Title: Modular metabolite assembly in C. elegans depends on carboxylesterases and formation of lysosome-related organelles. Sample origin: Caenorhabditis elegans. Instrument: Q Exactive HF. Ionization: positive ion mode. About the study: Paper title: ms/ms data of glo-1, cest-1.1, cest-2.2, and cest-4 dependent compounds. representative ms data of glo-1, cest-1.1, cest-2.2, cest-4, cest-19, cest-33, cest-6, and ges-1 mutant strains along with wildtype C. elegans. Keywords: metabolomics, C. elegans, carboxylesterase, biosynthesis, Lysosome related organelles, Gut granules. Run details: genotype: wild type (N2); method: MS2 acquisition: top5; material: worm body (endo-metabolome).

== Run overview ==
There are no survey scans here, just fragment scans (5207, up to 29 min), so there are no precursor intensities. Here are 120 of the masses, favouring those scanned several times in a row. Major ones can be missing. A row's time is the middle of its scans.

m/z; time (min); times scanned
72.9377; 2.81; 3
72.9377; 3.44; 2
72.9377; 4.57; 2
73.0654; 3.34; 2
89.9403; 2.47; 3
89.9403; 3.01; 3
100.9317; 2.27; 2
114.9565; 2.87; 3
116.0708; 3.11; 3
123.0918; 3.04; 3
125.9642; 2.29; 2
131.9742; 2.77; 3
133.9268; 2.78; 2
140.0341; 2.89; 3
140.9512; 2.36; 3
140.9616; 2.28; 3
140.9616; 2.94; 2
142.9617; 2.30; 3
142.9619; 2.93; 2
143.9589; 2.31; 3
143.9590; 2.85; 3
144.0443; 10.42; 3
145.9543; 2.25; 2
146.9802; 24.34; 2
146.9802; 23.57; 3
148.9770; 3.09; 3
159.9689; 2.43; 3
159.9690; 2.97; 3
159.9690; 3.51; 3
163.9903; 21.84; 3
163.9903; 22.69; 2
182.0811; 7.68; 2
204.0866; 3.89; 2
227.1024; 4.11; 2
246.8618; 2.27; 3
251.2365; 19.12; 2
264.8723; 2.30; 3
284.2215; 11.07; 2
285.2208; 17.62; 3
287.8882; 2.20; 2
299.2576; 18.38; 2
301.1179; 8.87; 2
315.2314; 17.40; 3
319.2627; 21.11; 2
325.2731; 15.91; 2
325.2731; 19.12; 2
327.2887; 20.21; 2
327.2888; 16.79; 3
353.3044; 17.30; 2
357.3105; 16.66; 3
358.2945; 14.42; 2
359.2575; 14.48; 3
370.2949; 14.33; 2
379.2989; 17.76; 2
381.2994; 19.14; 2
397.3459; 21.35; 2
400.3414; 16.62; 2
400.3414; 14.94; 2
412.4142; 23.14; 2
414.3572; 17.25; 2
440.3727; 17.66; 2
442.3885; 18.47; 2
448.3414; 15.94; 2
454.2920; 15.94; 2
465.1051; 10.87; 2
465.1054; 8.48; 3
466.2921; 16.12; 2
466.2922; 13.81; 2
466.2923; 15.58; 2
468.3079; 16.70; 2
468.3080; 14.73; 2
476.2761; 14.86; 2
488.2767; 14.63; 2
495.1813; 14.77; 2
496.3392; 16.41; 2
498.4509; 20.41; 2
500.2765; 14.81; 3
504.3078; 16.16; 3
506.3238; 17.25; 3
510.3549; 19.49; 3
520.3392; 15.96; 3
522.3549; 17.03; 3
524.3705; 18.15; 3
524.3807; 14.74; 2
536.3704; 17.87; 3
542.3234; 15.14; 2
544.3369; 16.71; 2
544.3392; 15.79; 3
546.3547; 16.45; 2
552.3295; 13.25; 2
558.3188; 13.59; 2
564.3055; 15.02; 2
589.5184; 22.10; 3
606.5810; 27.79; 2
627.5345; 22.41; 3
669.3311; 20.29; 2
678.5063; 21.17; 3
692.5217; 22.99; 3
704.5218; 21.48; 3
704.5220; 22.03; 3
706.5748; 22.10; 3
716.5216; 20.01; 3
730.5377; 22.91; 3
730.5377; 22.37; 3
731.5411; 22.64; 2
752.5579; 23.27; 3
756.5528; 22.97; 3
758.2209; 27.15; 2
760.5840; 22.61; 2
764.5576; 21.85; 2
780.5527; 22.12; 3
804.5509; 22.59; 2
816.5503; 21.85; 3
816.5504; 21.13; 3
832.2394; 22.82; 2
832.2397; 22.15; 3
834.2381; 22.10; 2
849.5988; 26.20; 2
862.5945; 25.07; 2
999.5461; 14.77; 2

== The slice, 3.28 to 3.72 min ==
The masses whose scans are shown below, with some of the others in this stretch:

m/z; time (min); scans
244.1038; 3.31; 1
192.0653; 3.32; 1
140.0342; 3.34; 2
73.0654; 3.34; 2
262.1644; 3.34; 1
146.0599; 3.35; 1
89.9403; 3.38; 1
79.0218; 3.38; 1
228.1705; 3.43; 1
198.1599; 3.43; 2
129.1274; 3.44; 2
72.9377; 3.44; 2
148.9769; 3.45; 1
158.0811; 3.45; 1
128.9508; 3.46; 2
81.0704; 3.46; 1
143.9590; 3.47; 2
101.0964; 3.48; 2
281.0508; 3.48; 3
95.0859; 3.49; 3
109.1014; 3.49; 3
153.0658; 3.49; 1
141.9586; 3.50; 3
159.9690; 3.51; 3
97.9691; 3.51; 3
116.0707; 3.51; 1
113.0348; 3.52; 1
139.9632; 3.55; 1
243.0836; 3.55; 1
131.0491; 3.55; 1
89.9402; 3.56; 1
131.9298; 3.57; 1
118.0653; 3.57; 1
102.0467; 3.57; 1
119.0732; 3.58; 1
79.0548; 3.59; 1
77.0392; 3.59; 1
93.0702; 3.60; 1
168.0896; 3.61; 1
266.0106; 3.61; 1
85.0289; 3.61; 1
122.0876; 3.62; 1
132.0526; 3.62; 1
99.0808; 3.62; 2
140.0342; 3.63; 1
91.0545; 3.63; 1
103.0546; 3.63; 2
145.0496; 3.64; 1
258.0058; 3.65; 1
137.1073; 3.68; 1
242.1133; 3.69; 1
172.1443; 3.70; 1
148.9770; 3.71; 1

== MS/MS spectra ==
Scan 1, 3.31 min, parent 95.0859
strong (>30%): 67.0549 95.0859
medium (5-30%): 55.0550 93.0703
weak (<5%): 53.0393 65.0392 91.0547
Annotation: Composition C7H11+; not identified further. (p = 1.00).
Annotated peaks:
53.0393 C4H5+ (loss of C3H6)
55.0550 C4H7+ (loss of C3H4)
67.0549 C5H7+ (loss of C2H4)
95.0859 C7H11+ (precursor)
Structure candidates for C7H12O [M+H-H2O]+, most likely first:
2E,4Z-Heptadien-1-ol, CCC=CC=CCO: 0.13
not listed: 0.87

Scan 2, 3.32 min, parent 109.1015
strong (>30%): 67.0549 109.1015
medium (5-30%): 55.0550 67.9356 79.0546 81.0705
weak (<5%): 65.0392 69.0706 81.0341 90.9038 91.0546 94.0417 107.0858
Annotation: Composition C8H13+; not identified further. (p = 1.00).
Annotated peaks:
55.0550 C4H7+ (loss of C4H6)
67.0549 C5H7+ (loss of C3H6)
79.0546 C6H7+ (loss of C2H6)
81.0705 C6H9+ (loss of C2H4)
109.1015 C8H13+ (precursor)

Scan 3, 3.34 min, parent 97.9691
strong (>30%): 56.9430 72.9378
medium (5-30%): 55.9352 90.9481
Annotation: Reads as inorganic or metal-containing ion. (p = 0.80)

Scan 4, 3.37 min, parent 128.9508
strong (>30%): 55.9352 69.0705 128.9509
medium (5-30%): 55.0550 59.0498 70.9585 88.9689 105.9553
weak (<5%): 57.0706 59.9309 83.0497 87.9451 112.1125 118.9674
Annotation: Unassigned.

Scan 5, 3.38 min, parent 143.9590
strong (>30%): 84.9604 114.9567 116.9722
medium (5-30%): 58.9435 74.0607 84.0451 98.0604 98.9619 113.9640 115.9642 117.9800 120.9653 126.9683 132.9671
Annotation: Reads as inorganic or metal-containing ion. (p = 0.80)

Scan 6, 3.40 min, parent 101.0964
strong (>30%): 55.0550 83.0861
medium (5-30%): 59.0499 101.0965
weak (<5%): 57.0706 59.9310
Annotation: Ion C6H13O+, likely [M+H]+ of C6H12O; structure open. (p = 0.74).
Annotated peaks:
55.0550 C4H7+ (loss of C2H6O)
59.0499 C3H7O+ (loss of C3H6)
83.0861 C6H11+ (loss of H2O)
101.0965 C6H13O+ (precursor)

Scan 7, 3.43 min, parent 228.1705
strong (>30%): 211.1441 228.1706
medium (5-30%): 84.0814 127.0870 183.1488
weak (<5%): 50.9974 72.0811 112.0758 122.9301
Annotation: Ion C11H22N3O2+, likely [M+H]+ of C11H21N3O2; structure open. (p = 0.90).
Annotated peaks:
72.0811 C4H10N+
84.0814 C5H10N+
127.0870 C6H11N2O+
211.1441 C11H19N2O2+ (loss of NH3)
228.1706 C11H22N3O2+ (precursor)
Structure candidates for C11H21N3O2 [M+H]+, most likely first:
3-(4-aminobutyl)-6-propan-2-ylpiperazine-2,5-dione, CC(C)C1NC(=O)C(CCCCN)NC1=O (in silico): 0.18
not listed: 0.82

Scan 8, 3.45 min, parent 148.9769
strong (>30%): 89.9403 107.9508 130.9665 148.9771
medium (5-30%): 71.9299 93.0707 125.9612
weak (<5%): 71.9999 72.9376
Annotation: Reads as inorganic or metal-containing ion. (p = 0.80)

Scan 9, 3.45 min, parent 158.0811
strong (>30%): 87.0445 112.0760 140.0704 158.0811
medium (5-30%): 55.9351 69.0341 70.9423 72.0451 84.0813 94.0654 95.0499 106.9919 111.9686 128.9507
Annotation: Composition C7H12NO3+; not identified further. (p = 0.94).
Annotated peaks:
69.0341 C4H5O+ (loss of C3H7NO2)
72.0451 C3H6NO+ (loss of C4H6O2)
84.0813 C5H10N+ (loss of C2H2O3)
87.0445 C4H7O2+ (loss of C3H5NO)
94.0654 C6H8N+ (loss of CH2O2 + H2O)
95.0499 C6H7O+ (loss of CH5NO2)
112.0760 C6H10NO+ (loss of CH2O2)
140.0704 C7H10NO2+ (loss of H2O)
158.0811 C7H12NO3+ (precursor)

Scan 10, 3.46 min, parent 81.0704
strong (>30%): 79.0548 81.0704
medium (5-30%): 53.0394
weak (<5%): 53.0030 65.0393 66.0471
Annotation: Neutral losses: C2H4 to 53.0394. Small ions: 79.0548 C6H7+.

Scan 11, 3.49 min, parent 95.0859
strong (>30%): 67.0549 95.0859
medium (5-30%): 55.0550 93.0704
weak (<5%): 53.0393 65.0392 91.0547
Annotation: Composition C7H11+; not identified further. (p = 1.00).
Annotated peaks:
53.0393 C4H5+ (loss of C3H6)
55.0550 C4H7+ (loss of C3H4)
65.0392 C5H5+ (loss of C2H6)
67.0549 C5H7+ (loss of C2H4)
95.0859 C7H11+ (precursor)
Structure candidates for C7H12O [M+H-H2O]+, most likely first:
2E,4Z-Heptadien-1-ol, CCC=CC=CCO: 0.13
not listed: 0.87

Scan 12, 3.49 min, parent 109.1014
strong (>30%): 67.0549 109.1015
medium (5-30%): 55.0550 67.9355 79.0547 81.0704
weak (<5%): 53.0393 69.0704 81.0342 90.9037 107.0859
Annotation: Composition C8H13+; not identified further. (p = 1.00).
Annotated peaks:
55.0550 C4H7+ (loss of C4H6)
67.0549 C5H7+ (loss of C3H6)
69.0704 C5H9+ (loss of C3H4)
79.0547 C6H7+ (loss of C2H6)
81.0704 C6H9+ (loss of C2H4)
109.1015 C8H13+ (precursor)

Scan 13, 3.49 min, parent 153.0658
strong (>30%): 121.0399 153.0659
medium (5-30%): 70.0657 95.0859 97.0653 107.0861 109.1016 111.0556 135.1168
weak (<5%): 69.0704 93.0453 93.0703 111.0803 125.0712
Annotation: Ion C7H9N2O2+, likely [M+H]+ of C7H8N2O2; structure open. (p = 0.95).
Annotated peaks:
69.0704 C5H9+ (loss of C2N2O2)
70.0657 C4H8N+ (loss of C3HNO2)
93.0453 C5H5N2+ (loss of C2H4O2)
97.0653 C6H9O+ (loss of CN2O)
111.0556 C5H7N2O+ (loss of C2H2O)
121.0399 C6H5N2O+ (loss of CH4O)
153.0659 C7H9N2O2+ (precursor)
Structure candidates for C7H8N2O2 [M+H]+, most likely first:
methyl 3-(1H-imidazol-4-yl)prop-2-enoate, COC(=O)C=Cc1c[nH]cn1: 0.39
not listed: 0.61

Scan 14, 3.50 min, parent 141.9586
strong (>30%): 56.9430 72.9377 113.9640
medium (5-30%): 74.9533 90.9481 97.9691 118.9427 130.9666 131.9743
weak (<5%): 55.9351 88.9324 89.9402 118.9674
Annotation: Reads as inorganic or metal-containing ion. (p = 0.80)

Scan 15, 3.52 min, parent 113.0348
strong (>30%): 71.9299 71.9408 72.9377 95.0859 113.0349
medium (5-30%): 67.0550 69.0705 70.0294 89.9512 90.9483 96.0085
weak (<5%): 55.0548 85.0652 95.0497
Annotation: Ion C4H5N2O2+, likely [M+H]+ of C4H4N2O2; structure open. Much of the strong signal is not assigned to this ion.

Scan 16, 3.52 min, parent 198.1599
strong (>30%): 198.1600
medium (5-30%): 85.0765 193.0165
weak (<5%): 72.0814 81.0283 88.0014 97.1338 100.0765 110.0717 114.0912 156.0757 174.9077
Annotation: Tentative composition C10H20N3O+.

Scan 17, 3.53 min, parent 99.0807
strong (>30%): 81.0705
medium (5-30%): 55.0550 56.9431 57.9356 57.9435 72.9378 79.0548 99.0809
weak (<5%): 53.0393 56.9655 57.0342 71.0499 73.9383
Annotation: Ion C6H11O+, likely [M+H]+ of C6H10O; structure open. (p = 0.75).
Annotated peaks:
55.0550 C4H7+ (loss of C2H4O)
81.0705 C6H9+ (loss of H2O)
99.0809 C6H11O+ (precursor)
Structure candidates for C6H10O [M+H]+, most likely first:
Cyclohexanone, O=C1CCCCC1: 0.12
3-methylcyclopentanone, CC1CCC(=O)C1: 0.08
4-hexen-3-one, CC=CC(=O)CC: 0.07
not listed: 0.73

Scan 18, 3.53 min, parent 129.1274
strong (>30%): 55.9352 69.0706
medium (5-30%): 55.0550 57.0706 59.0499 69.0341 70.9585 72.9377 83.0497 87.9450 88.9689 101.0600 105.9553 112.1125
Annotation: Ion C8H17O+, likely [M+H]+ of C8H16O; structure open.

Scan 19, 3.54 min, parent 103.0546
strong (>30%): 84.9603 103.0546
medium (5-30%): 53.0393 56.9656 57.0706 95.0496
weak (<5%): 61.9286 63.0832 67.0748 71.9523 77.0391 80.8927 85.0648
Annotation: Composition C8H7+; not identified further. This scan alone may not settle the call.

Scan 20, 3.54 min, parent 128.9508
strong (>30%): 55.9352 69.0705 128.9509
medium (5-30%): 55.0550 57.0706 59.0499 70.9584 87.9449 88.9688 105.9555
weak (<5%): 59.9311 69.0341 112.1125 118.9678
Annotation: No annotation.

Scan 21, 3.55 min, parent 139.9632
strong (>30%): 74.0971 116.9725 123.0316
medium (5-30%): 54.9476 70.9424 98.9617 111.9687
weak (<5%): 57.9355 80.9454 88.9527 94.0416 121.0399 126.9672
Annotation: Reads as inorganic or metal-containing ion. (p = 0.80)

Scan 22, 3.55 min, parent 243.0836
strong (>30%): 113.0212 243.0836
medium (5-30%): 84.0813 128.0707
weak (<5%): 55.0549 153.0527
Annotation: Tentative composition C9H16NaO6+. (p = 0.52).
Annotated peaks:
113.0212 C3H6NaO3+
243.0836 C9H16NaO6+ (precursor)
Structure candidates for C9H16O6 [M+Na]+, most likely first:
ascr#5, CC1OC(OCCC(=O)O)C(O)CC1O: 0.42
not listed: 0.58

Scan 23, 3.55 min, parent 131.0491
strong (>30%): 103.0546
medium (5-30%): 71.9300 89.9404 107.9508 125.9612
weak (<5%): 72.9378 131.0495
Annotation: [M+H-H2O]+ of Cinnamic acid (C9H8O2); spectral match. O=C(O)C=Cc1ccccc1.
Annotated peaks:
103.0546 C8H7+ (loss of CO)
131.0495 C9H7O+ (precursor)

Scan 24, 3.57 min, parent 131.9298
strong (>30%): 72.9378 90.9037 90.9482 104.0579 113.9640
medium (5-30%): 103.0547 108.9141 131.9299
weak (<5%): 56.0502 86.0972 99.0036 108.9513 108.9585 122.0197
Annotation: Reads as inorganic or metal-containing ion. (p = 0.80)

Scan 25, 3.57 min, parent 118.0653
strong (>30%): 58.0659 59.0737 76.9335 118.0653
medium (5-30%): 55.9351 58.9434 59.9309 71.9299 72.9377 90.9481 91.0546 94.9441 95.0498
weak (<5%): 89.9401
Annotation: Composition C8H8N+; not identified further.

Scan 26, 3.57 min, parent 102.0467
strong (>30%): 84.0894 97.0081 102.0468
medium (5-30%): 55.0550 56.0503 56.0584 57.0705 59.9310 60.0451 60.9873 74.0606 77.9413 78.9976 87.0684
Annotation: Not annotated.

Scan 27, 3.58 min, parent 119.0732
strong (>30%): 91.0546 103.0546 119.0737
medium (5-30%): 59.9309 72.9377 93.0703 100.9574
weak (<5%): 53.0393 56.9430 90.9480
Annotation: Small ions: 103.0546 C8H7+, 91.0546 C7H7+.

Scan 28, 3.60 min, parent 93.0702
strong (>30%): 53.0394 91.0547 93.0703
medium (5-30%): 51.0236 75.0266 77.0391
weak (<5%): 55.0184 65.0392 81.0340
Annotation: Composition C7H9+; not identified further.

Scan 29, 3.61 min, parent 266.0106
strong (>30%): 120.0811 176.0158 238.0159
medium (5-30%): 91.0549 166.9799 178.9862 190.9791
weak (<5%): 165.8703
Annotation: Likely iron adduct ion: FeC10H12NO4+. (p = 0.74)

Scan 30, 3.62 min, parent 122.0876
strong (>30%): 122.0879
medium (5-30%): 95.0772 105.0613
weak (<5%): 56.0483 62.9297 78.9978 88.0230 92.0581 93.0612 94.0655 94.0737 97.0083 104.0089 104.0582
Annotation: Neutral losses: NH3 to 105.0613, HCN to 95.0772.

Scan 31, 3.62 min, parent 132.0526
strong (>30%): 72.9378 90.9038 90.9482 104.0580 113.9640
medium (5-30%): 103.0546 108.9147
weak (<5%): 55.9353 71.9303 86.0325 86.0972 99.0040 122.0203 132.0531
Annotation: Composition C9H7O+; not identified further. The selected precursor is its M+1 isotope peak.

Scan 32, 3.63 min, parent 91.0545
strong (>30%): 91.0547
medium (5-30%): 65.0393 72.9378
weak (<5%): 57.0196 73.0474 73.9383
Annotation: Tentative composition C7H7+. This scan alone may not settle the call.

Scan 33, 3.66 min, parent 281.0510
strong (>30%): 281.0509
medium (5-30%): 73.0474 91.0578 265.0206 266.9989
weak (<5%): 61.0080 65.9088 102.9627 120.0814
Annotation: Reads as siloxane background ion. (p = 0.95)

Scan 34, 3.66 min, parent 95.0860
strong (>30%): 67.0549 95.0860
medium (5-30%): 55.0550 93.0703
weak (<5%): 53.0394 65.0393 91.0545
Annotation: Neutral losses: C2H4 to 67.0549. Small ions: 93.0703 C7H9+, 67.0549 C5H7+.

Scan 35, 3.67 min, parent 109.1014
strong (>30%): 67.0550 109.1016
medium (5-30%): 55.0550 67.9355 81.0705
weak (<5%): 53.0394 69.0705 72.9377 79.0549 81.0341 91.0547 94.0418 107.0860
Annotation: Composition C8H13+; not identified further. May be an in-source fragment. (p = 1.00).
Annotated peaks:
55.0550 C4H7+ (loss of C4H6)
67.0550 C5H7+ (loss of C3H6)
69.0705 C5H9+ (loss of C3H4)
79.0549 C6H7+ (loss of C2H6)
81.0705 C6H9+ (loss of C2H4)
109.1016 C8H13+ (precursor)

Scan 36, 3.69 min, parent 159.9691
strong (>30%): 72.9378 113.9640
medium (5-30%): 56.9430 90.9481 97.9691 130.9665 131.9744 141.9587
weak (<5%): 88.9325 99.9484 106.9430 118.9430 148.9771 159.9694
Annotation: Reads as inorganic or metal-containing ion. (p = 0.80)

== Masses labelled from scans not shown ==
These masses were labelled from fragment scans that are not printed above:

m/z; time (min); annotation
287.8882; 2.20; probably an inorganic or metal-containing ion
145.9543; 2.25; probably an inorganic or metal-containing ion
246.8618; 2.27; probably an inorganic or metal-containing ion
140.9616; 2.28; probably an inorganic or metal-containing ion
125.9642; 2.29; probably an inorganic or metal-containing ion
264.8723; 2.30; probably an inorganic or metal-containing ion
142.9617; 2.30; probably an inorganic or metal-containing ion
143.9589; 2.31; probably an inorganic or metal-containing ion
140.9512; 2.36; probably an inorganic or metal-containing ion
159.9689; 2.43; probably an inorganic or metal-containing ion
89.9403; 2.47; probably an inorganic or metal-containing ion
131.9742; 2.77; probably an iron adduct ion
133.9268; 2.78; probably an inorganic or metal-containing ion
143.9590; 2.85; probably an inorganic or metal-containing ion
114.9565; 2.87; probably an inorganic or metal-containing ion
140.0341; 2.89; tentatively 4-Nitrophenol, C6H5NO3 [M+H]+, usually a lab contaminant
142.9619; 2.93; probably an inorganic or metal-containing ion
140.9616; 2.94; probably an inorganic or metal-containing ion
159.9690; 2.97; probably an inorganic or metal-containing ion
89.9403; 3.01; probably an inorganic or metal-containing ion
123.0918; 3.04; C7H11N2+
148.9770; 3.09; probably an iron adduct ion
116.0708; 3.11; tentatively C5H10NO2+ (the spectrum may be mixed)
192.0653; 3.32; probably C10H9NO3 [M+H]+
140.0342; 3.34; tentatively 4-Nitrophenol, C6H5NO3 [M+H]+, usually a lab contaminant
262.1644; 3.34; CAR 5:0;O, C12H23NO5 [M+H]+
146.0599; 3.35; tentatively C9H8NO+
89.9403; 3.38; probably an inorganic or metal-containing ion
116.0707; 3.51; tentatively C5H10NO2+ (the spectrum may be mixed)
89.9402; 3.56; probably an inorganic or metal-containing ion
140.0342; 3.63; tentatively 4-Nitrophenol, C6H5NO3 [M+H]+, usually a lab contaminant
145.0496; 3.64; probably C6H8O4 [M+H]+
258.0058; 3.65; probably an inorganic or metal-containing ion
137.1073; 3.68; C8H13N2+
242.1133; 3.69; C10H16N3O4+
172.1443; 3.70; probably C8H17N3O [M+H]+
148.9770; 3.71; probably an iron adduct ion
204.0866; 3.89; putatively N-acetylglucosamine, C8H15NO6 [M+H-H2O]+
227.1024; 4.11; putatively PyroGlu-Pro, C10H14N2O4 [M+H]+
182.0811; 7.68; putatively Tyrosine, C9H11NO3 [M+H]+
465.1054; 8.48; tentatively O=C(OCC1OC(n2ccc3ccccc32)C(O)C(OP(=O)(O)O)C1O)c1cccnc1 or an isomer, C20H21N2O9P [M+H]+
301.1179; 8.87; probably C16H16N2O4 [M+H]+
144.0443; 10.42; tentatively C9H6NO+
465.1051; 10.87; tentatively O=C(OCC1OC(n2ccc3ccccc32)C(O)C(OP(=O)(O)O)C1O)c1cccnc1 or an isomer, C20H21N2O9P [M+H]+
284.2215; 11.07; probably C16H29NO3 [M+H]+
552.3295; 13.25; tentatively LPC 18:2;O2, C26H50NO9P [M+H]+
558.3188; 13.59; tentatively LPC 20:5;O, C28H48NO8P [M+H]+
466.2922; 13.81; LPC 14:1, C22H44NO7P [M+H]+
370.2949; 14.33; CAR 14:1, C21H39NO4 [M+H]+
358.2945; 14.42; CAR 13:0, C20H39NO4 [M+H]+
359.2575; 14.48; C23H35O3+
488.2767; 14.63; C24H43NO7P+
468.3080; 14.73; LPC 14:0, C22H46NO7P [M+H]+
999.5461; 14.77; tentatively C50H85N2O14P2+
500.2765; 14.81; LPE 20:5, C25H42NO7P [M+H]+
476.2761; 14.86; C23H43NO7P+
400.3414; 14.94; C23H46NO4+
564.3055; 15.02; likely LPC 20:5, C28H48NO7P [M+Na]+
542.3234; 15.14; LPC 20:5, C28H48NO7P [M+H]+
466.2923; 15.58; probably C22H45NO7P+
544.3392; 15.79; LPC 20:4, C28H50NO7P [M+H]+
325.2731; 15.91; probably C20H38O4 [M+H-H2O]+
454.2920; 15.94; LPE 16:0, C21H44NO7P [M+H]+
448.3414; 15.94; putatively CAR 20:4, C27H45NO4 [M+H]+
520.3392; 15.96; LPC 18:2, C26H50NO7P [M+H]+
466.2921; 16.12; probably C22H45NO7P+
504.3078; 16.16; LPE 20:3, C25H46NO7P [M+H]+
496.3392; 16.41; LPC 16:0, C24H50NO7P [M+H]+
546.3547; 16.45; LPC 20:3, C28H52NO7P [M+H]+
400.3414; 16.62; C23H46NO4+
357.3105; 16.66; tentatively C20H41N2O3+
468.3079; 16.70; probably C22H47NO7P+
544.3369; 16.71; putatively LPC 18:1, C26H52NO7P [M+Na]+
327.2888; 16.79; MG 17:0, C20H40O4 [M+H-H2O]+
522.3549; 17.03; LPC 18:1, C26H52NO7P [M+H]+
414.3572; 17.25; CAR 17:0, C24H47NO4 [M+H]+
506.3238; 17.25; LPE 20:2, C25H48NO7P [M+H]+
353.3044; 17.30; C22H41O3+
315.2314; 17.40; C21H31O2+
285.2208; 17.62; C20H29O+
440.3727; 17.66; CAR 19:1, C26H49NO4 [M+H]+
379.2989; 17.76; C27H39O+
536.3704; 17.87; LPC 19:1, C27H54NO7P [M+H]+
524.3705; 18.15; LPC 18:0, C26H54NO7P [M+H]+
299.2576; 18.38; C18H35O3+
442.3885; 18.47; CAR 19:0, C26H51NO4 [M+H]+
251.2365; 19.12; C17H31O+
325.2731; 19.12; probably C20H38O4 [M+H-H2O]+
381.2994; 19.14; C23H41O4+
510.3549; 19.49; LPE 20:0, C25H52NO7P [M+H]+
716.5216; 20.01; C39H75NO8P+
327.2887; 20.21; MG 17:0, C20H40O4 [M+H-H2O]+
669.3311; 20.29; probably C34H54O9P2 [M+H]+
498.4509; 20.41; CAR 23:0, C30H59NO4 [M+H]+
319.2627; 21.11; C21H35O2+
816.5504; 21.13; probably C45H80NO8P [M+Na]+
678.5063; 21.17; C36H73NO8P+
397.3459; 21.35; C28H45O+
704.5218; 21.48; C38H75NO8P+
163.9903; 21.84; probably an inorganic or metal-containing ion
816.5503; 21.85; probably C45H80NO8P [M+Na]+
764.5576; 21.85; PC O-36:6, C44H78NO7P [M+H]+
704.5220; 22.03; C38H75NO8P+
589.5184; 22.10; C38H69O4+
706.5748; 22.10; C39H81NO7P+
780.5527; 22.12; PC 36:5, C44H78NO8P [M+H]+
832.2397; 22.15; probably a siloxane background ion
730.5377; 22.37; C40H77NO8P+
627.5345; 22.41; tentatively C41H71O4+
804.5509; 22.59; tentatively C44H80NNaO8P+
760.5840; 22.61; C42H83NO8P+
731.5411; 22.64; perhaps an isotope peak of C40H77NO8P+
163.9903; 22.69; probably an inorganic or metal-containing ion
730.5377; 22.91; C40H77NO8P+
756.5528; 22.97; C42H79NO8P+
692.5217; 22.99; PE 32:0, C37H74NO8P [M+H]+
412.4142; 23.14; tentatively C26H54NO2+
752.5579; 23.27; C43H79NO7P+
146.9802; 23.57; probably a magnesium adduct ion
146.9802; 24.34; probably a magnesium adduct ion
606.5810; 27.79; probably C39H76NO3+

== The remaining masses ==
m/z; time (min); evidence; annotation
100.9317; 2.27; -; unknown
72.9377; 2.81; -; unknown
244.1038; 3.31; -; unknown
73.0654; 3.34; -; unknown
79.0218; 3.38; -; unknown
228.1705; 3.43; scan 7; probably C11H21N3O2 [M+H]+
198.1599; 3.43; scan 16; tentatively C10H20N3O+
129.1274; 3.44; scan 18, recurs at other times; probably C8H16O [M+H]+ (perhaps background, or a peak's tail)
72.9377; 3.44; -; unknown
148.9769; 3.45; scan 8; probably an inorganic or metal-containing ion
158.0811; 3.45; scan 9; C7H12NO3+
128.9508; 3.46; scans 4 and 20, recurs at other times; unknown (perhaps background, or a peak's tail)
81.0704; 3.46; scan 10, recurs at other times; unknown (perhaps background, or a peak's tail)
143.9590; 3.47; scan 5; probably an inorganic or metal-containing ion
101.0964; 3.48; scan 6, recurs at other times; probably C6H12O [M+H]+ (perhaps background, or a peak's tail)
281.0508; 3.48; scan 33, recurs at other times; probably a siloxane background ion (perhaps background, or a peak's tail)
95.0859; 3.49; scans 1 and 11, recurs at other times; C7H11+ (perhaps background, or a peak's tail)
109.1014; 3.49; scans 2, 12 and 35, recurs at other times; C8H13+ (perhaps background, or a peak's tail)
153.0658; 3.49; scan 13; probably C7H8N2O2 [M+H]+
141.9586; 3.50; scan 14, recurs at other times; probably an inorganic or metal-containing ion (perhaps background, or a peak's tail)
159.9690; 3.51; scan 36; probably an inorganic or metal-containing ion
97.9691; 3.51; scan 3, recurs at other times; probably an inorganic or metal-containing ion (perhaps background, or a peak's tail)
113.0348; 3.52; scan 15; probably C4H4N2O2 [M+H]+ (the spectrum may be mixed)
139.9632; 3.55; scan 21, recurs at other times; probably an inorganic or metal-containing ion (perhaps background, or a peak's tail)
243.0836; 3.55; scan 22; tentatively C9H16NaO6+
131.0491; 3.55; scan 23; putatively Cinnamic acid, C9H8O2 [M+H-H2O]+
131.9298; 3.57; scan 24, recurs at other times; probably an inorganic or metal-containing ion (perhaps background, or a peak's tail)
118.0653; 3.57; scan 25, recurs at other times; probably C8H8N+ (perhaps background, or a peak's tail)
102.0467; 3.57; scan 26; unknown
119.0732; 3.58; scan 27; unknown
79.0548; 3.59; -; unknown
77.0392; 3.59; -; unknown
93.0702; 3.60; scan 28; probably C7H9+
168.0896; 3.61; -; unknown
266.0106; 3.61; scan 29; probably an iron adduct ion
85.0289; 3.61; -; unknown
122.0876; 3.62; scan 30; unknown
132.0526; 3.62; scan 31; perhaps an isotope peak of C9H7O+
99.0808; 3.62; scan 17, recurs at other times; probably C6H10O [M+H]+ (perhaps background, or a peak's tail)
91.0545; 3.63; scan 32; tentatively C7H7+
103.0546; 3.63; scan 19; probably C8H7+
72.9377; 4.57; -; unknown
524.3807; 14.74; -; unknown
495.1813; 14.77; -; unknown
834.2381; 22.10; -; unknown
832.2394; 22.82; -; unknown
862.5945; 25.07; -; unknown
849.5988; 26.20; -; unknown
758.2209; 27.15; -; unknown